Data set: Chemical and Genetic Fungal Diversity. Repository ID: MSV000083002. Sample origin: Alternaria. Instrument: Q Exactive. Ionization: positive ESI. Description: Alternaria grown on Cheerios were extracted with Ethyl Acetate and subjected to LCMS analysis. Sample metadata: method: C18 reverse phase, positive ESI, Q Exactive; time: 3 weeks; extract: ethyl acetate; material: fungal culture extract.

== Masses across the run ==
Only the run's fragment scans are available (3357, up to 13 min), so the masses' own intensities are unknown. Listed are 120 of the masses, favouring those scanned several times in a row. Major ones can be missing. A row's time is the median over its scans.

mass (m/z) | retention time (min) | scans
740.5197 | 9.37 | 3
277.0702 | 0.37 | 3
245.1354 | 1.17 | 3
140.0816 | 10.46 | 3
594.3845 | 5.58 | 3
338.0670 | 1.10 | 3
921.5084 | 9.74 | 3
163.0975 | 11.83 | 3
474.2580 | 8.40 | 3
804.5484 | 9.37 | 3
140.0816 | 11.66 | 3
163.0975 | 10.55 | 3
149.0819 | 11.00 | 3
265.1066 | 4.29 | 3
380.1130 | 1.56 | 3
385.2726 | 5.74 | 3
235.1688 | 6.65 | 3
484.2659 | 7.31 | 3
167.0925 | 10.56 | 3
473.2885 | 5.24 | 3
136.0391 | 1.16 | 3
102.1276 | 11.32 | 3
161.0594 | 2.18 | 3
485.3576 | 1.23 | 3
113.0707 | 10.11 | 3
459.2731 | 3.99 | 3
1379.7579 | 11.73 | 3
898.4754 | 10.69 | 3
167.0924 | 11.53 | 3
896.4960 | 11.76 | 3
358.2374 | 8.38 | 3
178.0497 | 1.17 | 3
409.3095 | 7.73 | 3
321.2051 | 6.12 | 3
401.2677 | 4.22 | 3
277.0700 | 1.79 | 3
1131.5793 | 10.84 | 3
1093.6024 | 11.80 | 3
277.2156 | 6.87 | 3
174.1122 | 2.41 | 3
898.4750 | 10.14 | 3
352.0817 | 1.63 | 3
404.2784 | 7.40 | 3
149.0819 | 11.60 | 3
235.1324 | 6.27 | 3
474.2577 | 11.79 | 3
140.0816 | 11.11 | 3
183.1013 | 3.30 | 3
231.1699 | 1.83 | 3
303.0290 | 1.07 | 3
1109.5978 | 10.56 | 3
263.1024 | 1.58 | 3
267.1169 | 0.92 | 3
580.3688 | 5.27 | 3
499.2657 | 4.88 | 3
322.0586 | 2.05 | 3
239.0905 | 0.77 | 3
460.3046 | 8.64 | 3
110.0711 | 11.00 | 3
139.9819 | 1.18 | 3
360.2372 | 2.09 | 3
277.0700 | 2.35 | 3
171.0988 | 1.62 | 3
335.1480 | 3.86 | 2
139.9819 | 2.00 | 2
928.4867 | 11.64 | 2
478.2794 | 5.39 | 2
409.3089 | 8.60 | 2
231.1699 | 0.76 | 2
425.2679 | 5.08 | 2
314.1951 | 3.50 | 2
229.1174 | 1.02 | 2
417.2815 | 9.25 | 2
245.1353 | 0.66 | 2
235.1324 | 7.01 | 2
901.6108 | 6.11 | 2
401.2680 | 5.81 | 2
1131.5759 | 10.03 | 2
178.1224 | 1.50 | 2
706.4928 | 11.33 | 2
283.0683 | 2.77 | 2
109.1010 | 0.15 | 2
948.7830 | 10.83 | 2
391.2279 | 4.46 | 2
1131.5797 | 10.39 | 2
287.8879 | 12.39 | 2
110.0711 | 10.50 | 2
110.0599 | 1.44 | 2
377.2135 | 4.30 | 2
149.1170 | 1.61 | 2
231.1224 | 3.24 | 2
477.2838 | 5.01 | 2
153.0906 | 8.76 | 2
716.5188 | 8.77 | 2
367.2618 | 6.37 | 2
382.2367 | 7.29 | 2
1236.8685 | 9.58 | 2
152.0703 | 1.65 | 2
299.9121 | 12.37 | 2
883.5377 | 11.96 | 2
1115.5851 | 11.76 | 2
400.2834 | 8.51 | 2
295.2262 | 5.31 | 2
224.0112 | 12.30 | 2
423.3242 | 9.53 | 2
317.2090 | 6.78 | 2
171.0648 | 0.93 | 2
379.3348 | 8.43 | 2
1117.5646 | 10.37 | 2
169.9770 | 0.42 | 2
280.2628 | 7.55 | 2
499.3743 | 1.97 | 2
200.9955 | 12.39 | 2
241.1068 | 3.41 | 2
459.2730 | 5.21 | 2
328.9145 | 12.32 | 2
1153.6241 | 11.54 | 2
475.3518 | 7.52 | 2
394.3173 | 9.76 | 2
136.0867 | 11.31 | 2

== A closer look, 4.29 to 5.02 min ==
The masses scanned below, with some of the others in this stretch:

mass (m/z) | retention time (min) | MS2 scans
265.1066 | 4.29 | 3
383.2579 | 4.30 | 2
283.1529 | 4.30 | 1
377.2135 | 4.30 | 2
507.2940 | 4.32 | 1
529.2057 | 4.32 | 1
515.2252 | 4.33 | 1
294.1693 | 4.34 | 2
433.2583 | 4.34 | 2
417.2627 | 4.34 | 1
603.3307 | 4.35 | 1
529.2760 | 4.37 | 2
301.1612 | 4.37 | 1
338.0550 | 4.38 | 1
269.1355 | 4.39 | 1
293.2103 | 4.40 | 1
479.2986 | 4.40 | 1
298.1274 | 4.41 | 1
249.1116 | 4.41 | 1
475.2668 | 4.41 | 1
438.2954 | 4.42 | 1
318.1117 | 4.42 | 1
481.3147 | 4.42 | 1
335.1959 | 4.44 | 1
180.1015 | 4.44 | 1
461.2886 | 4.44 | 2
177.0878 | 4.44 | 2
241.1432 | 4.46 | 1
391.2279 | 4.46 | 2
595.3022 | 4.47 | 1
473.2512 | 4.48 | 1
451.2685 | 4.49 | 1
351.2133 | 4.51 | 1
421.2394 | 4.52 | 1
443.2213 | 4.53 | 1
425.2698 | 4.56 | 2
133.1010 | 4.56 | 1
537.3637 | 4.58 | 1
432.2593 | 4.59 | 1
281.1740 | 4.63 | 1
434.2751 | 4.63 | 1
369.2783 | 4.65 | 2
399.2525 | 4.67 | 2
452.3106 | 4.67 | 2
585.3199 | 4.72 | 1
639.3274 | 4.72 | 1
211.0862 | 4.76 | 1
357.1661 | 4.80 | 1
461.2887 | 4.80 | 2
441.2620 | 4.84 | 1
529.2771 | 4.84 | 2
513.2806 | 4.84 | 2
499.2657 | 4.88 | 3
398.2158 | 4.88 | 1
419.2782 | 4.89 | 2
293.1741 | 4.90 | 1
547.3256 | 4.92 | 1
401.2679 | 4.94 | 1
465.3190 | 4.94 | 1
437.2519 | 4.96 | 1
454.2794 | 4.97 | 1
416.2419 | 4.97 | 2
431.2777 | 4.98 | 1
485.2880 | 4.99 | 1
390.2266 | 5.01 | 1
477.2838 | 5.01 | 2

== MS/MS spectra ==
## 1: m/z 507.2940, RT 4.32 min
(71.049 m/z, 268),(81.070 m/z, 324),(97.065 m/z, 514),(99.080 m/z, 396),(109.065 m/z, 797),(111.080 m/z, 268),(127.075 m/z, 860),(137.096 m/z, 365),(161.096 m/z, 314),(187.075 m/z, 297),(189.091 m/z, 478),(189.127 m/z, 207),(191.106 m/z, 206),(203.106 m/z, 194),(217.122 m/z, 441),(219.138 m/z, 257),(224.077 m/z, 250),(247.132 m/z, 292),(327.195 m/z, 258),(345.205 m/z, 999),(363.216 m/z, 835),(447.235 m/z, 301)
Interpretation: Tentative composition C28H43O8+.
Peak formulas, by exact mass:
  71.049: C4H7O+
  81.070: C6H9+
  97.065: C6H9O+
  99.080: C6H11O+
  109.065: C7H9O+
  111.080: C7H11O+
  127.075: C7H11O2+
  137.096: C9H13O+
  161.096: C11H13O+
  187.075: C12H11O2+
  189.091: C12H13O2+
  189.127: C13H17O+
  191.106: C12H15O2+
  203.106: C13H15O2+
  217.122: C14H17O2+
  219.138: C14H19O2+
  247.132: C15H19O3+
  327.195: C21H27O3+
  345.205: C21H29O4+
  363.216: C21H31O5+

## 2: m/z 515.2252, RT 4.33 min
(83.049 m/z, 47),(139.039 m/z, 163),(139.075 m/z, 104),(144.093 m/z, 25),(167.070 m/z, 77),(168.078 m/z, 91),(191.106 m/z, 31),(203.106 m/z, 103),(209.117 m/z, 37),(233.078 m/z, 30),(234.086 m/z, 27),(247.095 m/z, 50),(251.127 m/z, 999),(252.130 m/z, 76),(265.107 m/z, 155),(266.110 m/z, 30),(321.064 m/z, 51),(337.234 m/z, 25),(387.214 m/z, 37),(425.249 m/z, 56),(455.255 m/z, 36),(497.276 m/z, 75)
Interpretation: Tentative composition C28H35O9+.
Peak formulas, by exact mass:
  83.049: C5H7O+
  139.039: C7H7O3+
  139.075: C8H11O2+
  167.070: C9H11O3+
  203.106: C13H15O2+
  247.095: C14H15O4+
  251.127: C14H19O4+
  265.107: C14H17O5+

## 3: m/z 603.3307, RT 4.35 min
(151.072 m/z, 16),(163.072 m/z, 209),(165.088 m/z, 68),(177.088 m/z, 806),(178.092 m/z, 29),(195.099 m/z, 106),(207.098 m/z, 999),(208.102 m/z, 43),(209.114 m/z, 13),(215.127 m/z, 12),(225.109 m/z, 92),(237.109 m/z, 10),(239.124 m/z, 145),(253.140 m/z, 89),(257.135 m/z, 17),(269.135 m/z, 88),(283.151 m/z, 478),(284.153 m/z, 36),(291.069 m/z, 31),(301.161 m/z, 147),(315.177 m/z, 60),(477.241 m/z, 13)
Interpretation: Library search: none. No formula scored well.

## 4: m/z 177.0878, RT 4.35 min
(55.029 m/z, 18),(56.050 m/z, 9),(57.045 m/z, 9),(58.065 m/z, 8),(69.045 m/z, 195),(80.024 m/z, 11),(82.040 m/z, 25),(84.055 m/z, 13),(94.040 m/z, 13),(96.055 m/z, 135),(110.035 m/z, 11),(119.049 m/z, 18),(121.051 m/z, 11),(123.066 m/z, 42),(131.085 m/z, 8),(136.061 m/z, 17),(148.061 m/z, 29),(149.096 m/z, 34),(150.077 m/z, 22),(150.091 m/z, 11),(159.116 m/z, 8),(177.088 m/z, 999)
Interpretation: Ion C7H9N6+, likely [M+H]+ of C7H8N6; structure open.
Peak formulas, by exact mass:
  55.029: C2H3N2+
  56.050: C3H6N+
  57.045: C2H5N2+
  69.045: C3H5N2+
  80.024: C3H2N3+
  82.040: C3H4N3+
  84.055: C3H6N3+
  94.040: C4H4N3+
  96.055: C4H6N3+
  121.051: C5H5N4+
  123.066: C5H7N4+
  136.061: C5H6N5+
  148.061: C6H6N5+
  150.077: C6H8N5+
  177.088: C7H9N6+ precursor

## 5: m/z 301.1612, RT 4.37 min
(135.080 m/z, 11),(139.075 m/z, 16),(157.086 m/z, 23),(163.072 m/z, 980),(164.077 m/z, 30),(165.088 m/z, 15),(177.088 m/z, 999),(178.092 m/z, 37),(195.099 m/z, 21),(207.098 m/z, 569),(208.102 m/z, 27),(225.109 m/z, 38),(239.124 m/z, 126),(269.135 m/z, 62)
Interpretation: Ion C11H21N6O4+, likely [M+H]+ of C11H20N6O4; structure open.
Peak formulas, by exact mass:
  163.072: C6H7N6+
  207.098: C8H11N6O+
  239.124: C9H15N6O2+
  269.135: C10H17N6O3+
Ranked candidates:
  COCNc1nc(N(CO)COC)nc(N(CO)COC)n1 as [M+H-H2O]+ 0.18
  COCNc1nc(NC(C)=O)nc(N(COC)COC)n1 as [M+H]+ 0.07
  COCN(CO)c1nc(NCO)nc(N(COC)COC)n1 as [M+H-H2O]+ 0.06
  COCNc1nc(N(C)COC)nc(N(C=O)COC)n1 as [M+H]+ 0.04
  not listed 0.65

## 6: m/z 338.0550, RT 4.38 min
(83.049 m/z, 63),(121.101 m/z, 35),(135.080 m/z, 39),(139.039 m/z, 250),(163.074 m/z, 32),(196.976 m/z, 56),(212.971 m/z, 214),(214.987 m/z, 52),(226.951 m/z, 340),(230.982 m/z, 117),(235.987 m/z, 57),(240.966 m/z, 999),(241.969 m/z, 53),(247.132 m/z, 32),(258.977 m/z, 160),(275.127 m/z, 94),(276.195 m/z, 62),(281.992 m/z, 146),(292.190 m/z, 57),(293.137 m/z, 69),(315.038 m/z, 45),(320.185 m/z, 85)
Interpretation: Likely inorganic or metal-containing ion. A better scan would help confirm this.

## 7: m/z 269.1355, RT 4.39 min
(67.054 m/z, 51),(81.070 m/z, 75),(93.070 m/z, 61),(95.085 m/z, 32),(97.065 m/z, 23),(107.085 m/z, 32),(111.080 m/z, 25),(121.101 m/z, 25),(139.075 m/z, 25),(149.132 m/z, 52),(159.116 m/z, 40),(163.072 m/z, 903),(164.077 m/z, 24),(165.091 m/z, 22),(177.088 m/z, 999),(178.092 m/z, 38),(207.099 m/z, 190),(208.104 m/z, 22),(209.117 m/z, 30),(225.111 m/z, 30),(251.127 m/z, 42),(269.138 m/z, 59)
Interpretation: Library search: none. Candidate ion formulas, none certain: C12H22NaO5+, score 0.36. Low-mass fragments fit 93.070 C7H9+, 81.070 C6H9+, 67.054 C5H7+.

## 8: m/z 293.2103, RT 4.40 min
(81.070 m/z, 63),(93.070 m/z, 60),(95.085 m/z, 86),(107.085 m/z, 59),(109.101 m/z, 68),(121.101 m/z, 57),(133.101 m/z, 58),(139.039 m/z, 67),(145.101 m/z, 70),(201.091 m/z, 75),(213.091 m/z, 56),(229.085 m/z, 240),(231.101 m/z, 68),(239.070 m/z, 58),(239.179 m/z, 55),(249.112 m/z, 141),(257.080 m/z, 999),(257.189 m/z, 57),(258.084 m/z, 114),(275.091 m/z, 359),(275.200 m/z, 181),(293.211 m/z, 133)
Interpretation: Ion formula C18H29O3+; adduct and structure open. Much of the strong signal is not assigned to this ion.

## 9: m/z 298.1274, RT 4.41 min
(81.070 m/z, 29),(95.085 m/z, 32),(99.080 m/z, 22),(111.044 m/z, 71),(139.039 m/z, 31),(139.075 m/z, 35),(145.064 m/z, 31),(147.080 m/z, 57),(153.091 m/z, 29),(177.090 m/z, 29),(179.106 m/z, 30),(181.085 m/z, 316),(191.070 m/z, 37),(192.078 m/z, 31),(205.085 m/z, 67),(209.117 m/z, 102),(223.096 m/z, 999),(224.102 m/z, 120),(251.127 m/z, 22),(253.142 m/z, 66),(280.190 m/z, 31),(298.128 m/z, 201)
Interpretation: Tentative composition C14H20NO6+.
Peak formulas, by exact mass:
  111.044: C6H7O2+
  147.080: C10H11O+
  181.085: C10H13O3+
  205.085: C12H13O3+
  209.117: C12H17O3+
  223.096: C12H15O4+
  298.128: C14H20NO6+ precursor

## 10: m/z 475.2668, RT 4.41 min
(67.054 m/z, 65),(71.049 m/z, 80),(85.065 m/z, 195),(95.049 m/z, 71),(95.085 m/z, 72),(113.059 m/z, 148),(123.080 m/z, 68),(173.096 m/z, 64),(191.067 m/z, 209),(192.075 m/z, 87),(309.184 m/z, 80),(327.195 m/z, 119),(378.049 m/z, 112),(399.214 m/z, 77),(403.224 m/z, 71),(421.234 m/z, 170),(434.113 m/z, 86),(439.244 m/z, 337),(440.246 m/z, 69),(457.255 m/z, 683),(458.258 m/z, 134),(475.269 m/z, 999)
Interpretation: Tentative composition C27H39O7+. A better scan would help confirm this.

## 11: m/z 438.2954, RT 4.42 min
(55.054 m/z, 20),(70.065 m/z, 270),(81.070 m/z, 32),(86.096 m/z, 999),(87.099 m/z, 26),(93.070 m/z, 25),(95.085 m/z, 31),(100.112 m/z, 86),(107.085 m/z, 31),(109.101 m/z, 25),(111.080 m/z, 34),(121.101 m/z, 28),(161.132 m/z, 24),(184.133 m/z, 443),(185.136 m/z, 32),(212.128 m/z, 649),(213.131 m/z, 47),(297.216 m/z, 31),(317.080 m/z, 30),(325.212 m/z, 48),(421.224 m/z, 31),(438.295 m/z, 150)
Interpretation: Ion C23H40N3O5+, likely [M+H]+ of C23H39N3O5; structure open.
Peak formulas, by exact mass:
  70.065: C4H8N+
  86.096: C5H12N+
  100.112: C6H14N+
  184.133: C10H18NO2+
  212.128: C11H18NO3+
  325.212: C17H29N2O4+
  438.295: C23H40N3O5+ precursor

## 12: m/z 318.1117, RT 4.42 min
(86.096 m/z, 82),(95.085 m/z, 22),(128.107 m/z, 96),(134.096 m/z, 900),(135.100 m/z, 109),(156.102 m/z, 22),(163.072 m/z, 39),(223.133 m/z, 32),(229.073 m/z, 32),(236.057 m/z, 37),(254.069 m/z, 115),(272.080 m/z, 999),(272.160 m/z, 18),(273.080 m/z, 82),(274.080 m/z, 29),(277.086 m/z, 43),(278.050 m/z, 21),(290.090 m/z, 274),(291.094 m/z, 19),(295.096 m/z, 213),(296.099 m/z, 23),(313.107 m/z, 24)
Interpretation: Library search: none. No formula scored well. Low-mass fragments fit 134.096 C9H12N+, 128.107 C7H14NO+, 86.096 C5H12N+.

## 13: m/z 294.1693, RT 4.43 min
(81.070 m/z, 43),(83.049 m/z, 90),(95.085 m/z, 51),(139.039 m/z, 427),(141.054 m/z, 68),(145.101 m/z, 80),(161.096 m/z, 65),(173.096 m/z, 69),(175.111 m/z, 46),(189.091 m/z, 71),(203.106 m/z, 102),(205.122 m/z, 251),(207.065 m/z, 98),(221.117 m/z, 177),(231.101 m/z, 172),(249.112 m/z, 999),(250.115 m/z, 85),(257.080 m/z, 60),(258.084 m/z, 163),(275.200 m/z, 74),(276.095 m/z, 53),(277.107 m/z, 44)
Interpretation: Tentative composition C16H24NO4+.
Peak formulas, by exact mass:
  81.070: C6H9+
  83.049: C5H7O+
  95.085: C7H11+
  139.039: C7H7O3+
  141.054: C7H9O3+
  145.101: C11H13+
  161.096: C11H13O+
  173.096: C12H13O+
  175.111: C12H15O+
  189.091: C12H13O2+
  203.106: C13H15O2+
  205.122: C13H17O2+
  207.065: C11H11O4+
  221.117: C13H17O3+
  231.101: C14H15O3+
  249.112: C14H17O4+

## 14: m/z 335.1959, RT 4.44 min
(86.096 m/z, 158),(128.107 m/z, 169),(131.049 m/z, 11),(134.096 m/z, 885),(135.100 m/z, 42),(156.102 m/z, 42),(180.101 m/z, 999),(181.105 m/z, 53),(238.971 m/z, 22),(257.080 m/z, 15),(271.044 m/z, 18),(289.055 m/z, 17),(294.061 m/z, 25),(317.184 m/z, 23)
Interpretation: Ion C18H27N2O4+, likely [M+H]+ of C18H26N2O4; structure open.
Peak formulas, by exact mass:
  86.096: C5H12N+
  128.107: C7H14NO+
  134.096: C9H12N+
  156.102: C8H14NO2+
  180.101: C10H14NO2+
Ranked candidates for C18H26N2O4 [M+H]+:
  Simplicilliumtide H, CCC(C)C(NC(C)=O)C(=O)N(C)C(Cc1ccccc1)C(=O)O 0.24
  CC(=O)NC(CC(C)C)C(=O)N(C)C(Cc1ccccc1)C(=O)O (in silico) 0.06
  not listed 0.70

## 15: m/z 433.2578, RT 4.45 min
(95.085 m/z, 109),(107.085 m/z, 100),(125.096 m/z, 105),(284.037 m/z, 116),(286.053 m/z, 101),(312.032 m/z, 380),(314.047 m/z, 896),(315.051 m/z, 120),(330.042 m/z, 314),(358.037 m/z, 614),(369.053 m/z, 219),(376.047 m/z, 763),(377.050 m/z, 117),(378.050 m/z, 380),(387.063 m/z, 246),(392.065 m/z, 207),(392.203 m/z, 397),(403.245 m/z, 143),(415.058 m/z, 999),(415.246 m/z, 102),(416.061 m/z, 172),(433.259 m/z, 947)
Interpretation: Ion formula C25H37O6+; adduct and structure open. A better scan would help confirm this. Much of the strong signal is not assigned to this ion.

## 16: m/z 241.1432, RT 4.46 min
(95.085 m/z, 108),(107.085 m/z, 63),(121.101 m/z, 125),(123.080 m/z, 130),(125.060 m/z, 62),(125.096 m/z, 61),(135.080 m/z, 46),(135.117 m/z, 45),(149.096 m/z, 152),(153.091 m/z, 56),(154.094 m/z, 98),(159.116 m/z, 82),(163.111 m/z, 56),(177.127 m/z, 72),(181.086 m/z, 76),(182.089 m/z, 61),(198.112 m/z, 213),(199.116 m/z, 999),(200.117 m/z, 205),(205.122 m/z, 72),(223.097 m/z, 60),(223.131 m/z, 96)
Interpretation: Ion C13H21O4+, likely [M+H]+ of C13H20O4; structure open. Much of the strong signal is not assigned to this ion.

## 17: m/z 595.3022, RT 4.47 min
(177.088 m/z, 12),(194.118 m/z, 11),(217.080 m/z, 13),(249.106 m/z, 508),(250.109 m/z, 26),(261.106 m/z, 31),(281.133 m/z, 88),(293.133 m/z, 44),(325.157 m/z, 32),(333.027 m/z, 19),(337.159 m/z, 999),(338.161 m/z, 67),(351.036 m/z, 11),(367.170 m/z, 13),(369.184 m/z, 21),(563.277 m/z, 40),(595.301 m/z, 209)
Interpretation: Tentative composition C36H44NaO6+. This ion alone may not settle the call.
Peak formulas, by exact mass:
  281.133: C22H17+
  293.133: C23H17+
  337.159: C25H21O+
  563.277: C35H40NaO5+
  595.301: C36H44NaO6+ precursor

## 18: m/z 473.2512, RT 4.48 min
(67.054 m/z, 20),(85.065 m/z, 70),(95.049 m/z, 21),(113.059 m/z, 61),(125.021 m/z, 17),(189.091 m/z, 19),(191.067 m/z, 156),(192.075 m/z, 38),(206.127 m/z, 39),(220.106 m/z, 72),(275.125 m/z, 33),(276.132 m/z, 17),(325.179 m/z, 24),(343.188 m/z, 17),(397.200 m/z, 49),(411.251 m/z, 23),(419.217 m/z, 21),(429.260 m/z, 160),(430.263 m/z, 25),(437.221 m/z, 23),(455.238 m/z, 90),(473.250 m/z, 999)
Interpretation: Ion C25H38NaO7+, likely [M+Na]+ of C25H38O7; structure open. A better scan would help confirm this.
Peak formulas, by exact mass:
  67.054: C5H7+
  85.065: C5H9O+
  95.049: C6H7O+
  113.059: C6H9O2+
  125.021: C4H6NaO3+
  189.091: C12H13O2+
  191.067: C9H12NaO3+
  275.125: C14H20NaO4+
  276.132: C14H21NaO4+•
  411.251: C24H36NaO4+
  429.260: C24H38NaO5+
  473.250: C25H38NaO7+ precursor

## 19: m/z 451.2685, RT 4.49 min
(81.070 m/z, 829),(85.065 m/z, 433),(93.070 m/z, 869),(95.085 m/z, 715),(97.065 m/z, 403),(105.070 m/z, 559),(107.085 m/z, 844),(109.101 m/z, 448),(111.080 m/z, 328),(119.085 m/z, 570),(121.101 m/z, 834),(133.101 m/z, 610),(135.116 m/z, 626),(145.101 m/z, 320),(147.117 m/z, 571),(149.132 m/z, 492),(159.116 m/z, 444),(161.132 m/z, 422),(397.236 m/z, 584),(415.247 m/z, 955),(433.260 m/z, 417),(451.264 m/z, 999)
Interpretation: Elutes with scan 18, and together they fit one molecule, C25H38O7, as [M+Na]+ there and [M+H]+ here. Going by this scan only: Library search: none. No formula scored well. Precursor loses 2 H2O to 415.247, 3 H2O to 397.236. Low-mass fragments fit 161.132 C12H17+, 159.116 C12H15+, 149.132 C11H17+, 147.117 C11H15+, 145.101 C11H13+, 135.116 C10H15+, 133.101 C10H13+, 121.101 C9H13+, 119.085 C9H11+, 111.080 C7H11O+, 109.101 C8H13+, 107.085 C8H11+, 105.070 C8H9+, 97.065 C6H9O+, 95.085 C7H11+, 93.070 C7H9+, 85.065 C5H9O+, 81.070 C6H9+.

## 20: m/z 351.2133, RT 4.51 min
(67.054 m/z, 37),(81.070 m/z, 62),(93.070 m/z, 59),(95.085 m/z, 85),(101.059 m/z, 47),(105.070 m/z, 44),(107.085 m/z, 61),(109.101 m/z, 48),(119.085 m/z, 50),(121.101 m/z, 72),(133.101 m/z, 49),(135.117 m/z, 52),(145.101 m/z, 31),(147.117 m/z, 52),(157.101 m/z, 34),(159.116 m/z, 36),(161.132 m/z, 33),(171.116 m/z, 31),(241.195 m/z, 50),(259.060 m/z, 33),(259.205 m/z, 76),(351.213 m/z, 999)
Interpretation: Ion C18H32NaO5+, likely [M+Na]+ of C18H32O5; structure open. This ion alone may not settle the call.
Peak formulas, by exact mass:
  67.054: C5H7+
  81.070: C6H9+
  93.070: C7H9+
  95.085: C7H11+
  101.059: C5H9O2+
  105.070: C8H9+
  107.085: C8H11+
  109.101: C8H13+
  119.085: C9H11+
  121.101: C9H13+
  133.101: C10H13+
  135.117: C10H15+
  145.101: C11H13+
  147.117: C11H15+
  157.101: C12H13+
  159.116: C12H15+
  161.132: C12H17+
  171.116: C13H15+
  259.205: C18H27O+
  351.213: C18H32NaO5+ precursor

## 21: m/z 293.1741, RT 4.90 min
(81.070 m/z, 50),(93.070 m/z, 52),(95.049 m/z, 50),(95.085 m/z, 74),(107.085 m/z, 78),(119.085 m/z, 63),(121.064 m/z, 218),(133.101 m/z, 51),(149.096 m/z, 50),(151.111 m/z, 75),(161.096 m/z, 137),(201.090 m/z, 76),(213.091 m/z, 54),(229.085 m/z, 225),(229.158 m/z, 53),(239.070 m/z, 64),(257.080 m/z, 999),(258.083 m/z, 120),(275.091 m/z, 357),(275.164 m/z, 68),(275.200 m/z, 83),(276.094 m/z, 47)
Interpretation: Ion formula C17H25O4+; adduct and structure open. A better scan would help confirm this. Much of the strong signal is not assigned to this ion.

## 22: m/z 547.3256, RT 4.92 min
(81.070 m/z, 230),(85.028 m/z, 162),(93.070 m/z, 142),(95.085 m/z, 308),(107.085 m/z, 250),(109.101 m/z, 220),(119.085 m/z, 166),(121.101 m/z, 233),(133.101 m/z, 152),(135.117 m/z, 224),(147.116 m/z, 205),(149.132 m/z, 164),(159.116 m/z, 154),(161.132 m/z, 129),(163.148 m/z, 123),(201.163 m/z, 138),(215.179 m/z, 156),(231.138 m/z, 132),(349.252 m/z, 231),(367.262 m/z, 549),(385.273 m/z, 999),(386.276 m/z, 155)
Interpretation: Ion C31H47O8+, likely [M+H]+ of C31H46O8; structure open.
Peak formulas, by exact mass:
  81.070: C6H9+
  85.028: C4H5O2+
  93.070: C7H9+
  95.085: C7H11+
  107.085: C8H11+
  109.101: C8H13+
  119.085: C9H11+
  121.101: C9H13+
  133.101: C10H13+
  135.117: C10H15+
  147.116: C11H15+
  149.132: C11H17+
  159.116: C12H15+
  161.132: C12H17+
  163.148: C12H19+
  201.163: C15H21+
  215.179: C16H23+
  231.138: C15H19O2+
  349.252: C25H33O+
  367.262: C25H35O2+
  385.273: C25H37O3+

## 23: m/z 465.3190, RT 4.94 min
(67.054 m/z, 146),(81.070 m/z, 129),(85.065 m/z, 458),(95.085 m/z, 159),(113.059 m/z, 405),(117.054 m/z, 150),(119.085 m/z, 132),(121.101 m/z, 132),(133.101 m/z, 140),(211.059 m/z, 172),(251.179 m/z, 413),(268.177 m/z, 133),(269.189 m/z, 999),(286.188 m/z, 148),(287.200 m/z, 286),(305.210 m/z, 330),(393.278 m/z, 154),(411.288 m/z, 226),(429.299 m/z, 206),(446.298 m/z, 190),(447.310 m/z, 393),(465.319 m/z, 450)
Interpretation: Ion C27H45O6+, likely [M+H]+ of C27H44O6; structure open.
Peak formulas, by exact mass:
  67.054: C5H7+
  81.070: C6H9+
  85.065: C5H9O+
  95.085: C7H11+
  113.059: C6H9O2+
  117.054: C5H9O3+
  119.085: C9H11+
  121.101: C9H13+
  133.101: C10H13+
  211.059: C10H11O5+
  251.179: C19H23+
  287.200: C19H27O2+
  305.210: C19H29O3+
  393.278: C27H37O2+
  411.288: C27H39O3+
  429.299: C27H41O4+
  447.310: C27H43O5+
  465.319: C27H45O6+ precursor

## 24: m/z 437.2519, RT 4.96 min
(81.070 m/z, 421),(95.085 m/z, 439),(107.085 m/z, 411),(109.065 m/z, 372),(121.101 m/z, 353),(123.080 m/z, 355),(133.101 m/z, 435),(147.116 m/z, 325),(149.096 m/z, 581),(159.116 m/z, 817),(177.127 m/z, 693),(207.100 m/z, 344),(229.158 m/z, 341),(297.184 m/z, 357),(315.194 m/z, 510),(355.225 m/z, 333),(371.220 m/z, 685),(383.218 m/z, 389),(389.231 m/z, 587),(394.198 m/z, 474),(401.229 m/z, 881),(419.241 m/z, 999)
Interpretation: Tentative composition C24H37O7+. This ion alone may not settle the call.
Peak formulas, by exact mass:
  81.070: C6H9+
  95.085: C7H11+
  107.085: C8H11+
  109.065: C7H9O+
  121.101: C9H13+
  123.080: C8H11O+
  133.101: C10H13+
  147.116: C11H15+
  149.096: C10H13O+
  159.116: C12H15+
  177.127: C12H17O+
  207.100: C12H15O3+
  229.158: C16H21O+
  315.194: C20H27O3+
  355.225: C23H31O3+
  371.220: C23H31O4+
  389.231: C23H33O5+
  394.198: C21H30O7+•
  419.241: C24H35O6+

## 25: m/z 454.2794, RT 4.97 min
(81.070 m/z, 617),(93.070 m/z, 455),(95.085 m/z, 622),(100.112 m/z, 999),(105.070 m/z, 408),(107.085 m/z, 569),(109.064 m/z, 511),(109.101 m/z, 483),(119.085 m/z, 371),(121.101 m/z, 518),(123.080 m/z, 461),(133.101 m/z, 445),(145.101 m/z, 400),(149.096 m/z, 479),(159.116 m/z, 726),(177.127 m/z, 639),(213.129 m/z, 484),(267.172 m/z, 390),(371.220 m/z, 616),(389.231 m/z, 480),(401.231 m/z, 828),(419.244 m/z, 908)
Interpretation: Ion formula C24H40NO7+; adduct and structure open. A better scan would help confirm this.
Peak formulas, by exact mass:
  81.070: C6H9+
  93.070: C7H9+
  95.085: C7H11+
  105.070: C8H9+
  107.085: C8H11+
  109.064: C7H9O+
  109.101: C8H13+
  119.085: C9H11+
  121.101: C9H13+
  123.080: C8H11O+
  133.101: C10H13+
  145.101: C11H13+
  149.096: C10H13O+
  159.116: C12H15+
  177.127: C12H17O+
  371.220: C23H31O4+
  389.231: C23H33O5+
  401.231: C24H33O5+

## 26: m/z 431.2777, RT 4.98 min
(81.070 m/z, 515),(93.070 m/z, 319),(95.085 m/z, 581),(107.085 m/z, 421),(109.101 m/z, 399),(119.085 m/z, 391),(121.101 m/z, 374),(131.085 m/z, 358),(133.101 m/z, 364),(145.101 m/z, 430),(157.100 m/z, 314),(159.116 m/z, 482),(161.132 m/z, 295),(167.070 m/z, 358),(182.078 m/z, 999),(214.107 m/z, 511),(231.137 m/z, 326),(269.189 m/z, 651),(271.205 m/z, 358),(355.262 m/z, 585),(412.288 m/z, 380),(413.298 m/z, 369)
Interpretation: Ion C26H39O5+, likely [M+H]+ of C26H38O5; structure open.
Peak formulas, by exact mass:
  81.070: C6H9+
  93.070: C7H9+
  95.085: C7H11+
  107.085: C8H11+
  109.101: C8H13+
  119.085: C9H11+
  121.101: C9H13+
  131.085: C10H11+
  133.101: C10H13+
  145.101: C11H13+
  157.100: C12H13+
  159.116: C12H15+
  161.132: C12H17+
  167.070: C9H11O3+
  231.137: C15H19O2+
  269.189: C19H25O+
  271.205: C19H27O+
  355.262: C24H35O2+

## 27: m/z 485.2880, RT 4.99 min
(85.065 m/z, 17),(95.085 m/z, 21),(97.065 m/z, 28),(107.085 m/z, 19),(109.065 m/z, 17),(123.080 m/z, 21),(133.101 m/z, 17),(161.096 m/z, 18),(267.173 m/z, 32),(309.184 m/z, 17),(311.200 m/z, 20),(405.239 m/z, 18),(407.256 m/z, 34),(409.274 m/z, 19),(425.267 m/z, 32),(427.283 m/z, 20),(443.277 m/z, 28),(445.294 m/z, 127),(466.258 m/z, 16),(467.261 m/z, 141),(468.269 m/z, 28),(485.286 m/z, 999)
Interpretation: Tentative composition C29H41O6+. A better scan would help confirm this.
Peak formulas, by exact mass:
  85.065: C5H9O+
  95.085: C7H11+
  97.065: C6H9O+
  107.085: C8H11+
  109.065: C7H9O+
  123.080: C8H11O+
  133.101: C10H13+
  161.096: C11H13O+
  267.173: C19H23O+
  309.184: C21H25O2+
  311.200: C21H27O2+
  407.256: C27H35O3+
  409.274: C27H37O3+
  425.267: C27H37O4+
  427.283: C27H39O4+
  443.277: C27H39O5+
  485.286: C29H41O6+ precursor

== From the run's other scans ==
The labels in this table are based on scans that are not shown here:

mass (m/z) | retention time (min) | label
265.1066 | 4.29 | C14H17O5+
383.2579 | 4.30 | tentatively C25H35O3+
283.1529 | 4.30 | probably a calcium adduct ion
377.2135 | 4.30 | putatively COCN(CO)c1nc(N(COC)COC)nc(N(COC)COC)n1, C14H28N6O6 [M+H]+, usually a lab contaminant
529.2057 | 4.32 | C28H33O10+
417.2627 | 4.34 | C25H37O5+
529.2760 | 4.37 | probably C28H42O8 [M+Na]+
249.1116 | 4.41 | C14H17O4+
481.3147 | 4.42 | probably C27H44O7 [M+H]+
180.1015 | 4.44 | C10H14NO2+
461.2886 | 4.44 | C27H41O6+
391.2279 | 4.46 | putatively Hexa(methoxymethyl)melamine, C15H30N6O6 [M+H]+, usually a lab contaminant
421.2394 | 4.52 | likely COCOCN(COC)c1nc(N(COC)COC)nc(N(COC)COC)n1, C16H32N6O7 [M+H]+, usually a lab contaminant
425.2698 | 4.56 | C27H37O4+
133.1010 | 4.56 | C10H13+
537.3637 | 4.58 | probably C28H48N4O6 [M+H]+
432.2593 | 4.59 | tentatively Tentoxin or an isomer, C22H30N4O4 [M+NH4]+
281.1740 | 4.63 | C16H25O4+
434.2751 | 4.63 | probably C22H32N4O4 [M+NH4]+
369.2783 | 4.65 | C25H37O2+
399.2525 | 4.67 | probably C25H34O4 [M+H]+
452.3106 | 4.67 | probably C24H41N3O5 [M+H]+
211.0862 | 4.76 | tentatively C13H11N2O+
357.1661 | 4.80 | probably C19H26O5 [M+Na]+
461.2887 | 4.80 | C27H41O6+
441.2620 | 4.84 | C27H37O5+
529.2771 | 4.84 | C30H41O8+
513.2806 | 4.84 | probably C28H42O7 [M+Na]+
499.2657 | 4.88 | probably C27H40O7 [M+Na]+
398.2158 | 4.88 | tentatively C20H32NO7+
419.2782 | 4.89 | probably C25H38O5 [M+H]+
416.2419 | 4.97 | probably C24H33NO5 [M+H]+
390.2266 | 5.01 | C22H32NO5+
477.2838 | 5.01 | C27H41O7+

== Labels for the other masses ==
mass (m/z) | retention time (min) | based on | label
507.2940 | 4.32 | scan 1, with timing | probably [M+H]+ of the molecule that gives 529.2760 (C28H42O8)
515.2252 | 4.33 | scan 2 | tentatively C28H35O9+
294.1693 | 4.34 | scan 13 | tentatively C16H24NO4+
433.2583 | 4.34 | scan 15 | probably C25H37O6+ (the spectrum may be mixed)
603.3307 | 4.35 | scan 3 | unassigned
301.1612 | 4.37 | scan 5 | probably C11H20N6O4 [M+H]+
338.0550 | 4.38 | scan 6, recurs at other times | probably an inorganic or metal-containing ion (perhaps background, or a peak's tail)
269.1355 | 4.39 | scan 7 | unassigned
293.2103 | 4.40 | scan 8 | probably C18H29O3+ (the spectrum may be mixed)
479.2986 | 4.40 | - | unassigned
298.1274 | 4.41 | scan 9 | tentatively C14H20NO6+
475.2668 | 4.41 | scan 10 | tentatively C27H39O7+
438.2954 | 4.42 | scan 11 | probably C23H39N3O5 [M+H]+
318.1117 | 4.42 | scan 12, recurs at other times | unassigned (perhaps background, or a peak's tail)
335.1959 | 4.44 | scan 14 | probably C18H26N2O4 [M+H]+
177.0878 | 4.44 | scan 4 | probably C7H8N6 [M+H]+
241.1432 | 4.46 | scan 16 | probably C13H20O4 [M+H]+ (the spectrum may be mixed)
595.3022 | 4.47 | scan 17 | tentatively C36H44NaO6+
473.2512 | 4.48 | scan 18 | probably C25H38O7 [M+Na]+
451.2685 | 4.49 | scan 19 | unassigned
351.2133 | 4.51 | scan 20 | probably C18H32O5 [M+Na]+
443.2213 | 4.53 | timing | probably [M+Na]+ of the molecule that gives 421.2394 (likely COCOCN(COC)c1nc(N(COC)COC)nc(N(COC)COC)n1), usually a lab contaminant
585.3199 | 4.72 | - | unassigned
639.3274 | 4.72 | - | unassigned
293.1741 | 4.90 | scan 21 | probably C17H25O4+ (the spectrum may be mixed)
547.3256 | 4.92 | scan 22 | probably C31H46O8 [M+H]+
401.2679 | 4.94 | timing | probably [M+H-H2O]+ of the molecule that gives 419.2782 (C25H38O5)
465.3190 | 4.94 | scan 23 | probably C27H44O6 [M+H]+
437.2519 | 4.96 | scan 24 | tentatively C24H37O7+
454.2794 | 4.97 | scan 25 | probably C24H40NO7+
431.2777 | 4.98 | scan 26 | probably C26H38O5 [M+H]+
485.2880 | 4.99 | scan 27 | tentatively C29H41O6+

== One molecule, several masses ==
- At 4.37 min, 2 masses probably come from one molecule, C28H42O8: 529.2760 [M+Na]+ and 507.2940 [M+H]+.
- At 4.52 min, 2 masses probably come from one molecule, likely COCOCN(COC)c1nc(N(COC)COC)nc(N(COC)COC)n1 (C16H32N6O7), usually a lab contaminant: 421.2394 [M+H]+ and 443.2213 [M+Na]+.
- At 4.89 min, 2 masses probably come from one molecule, C25H38O5: 419.2782 [M+H]+ and 401.2679 [M+H-H2O]+.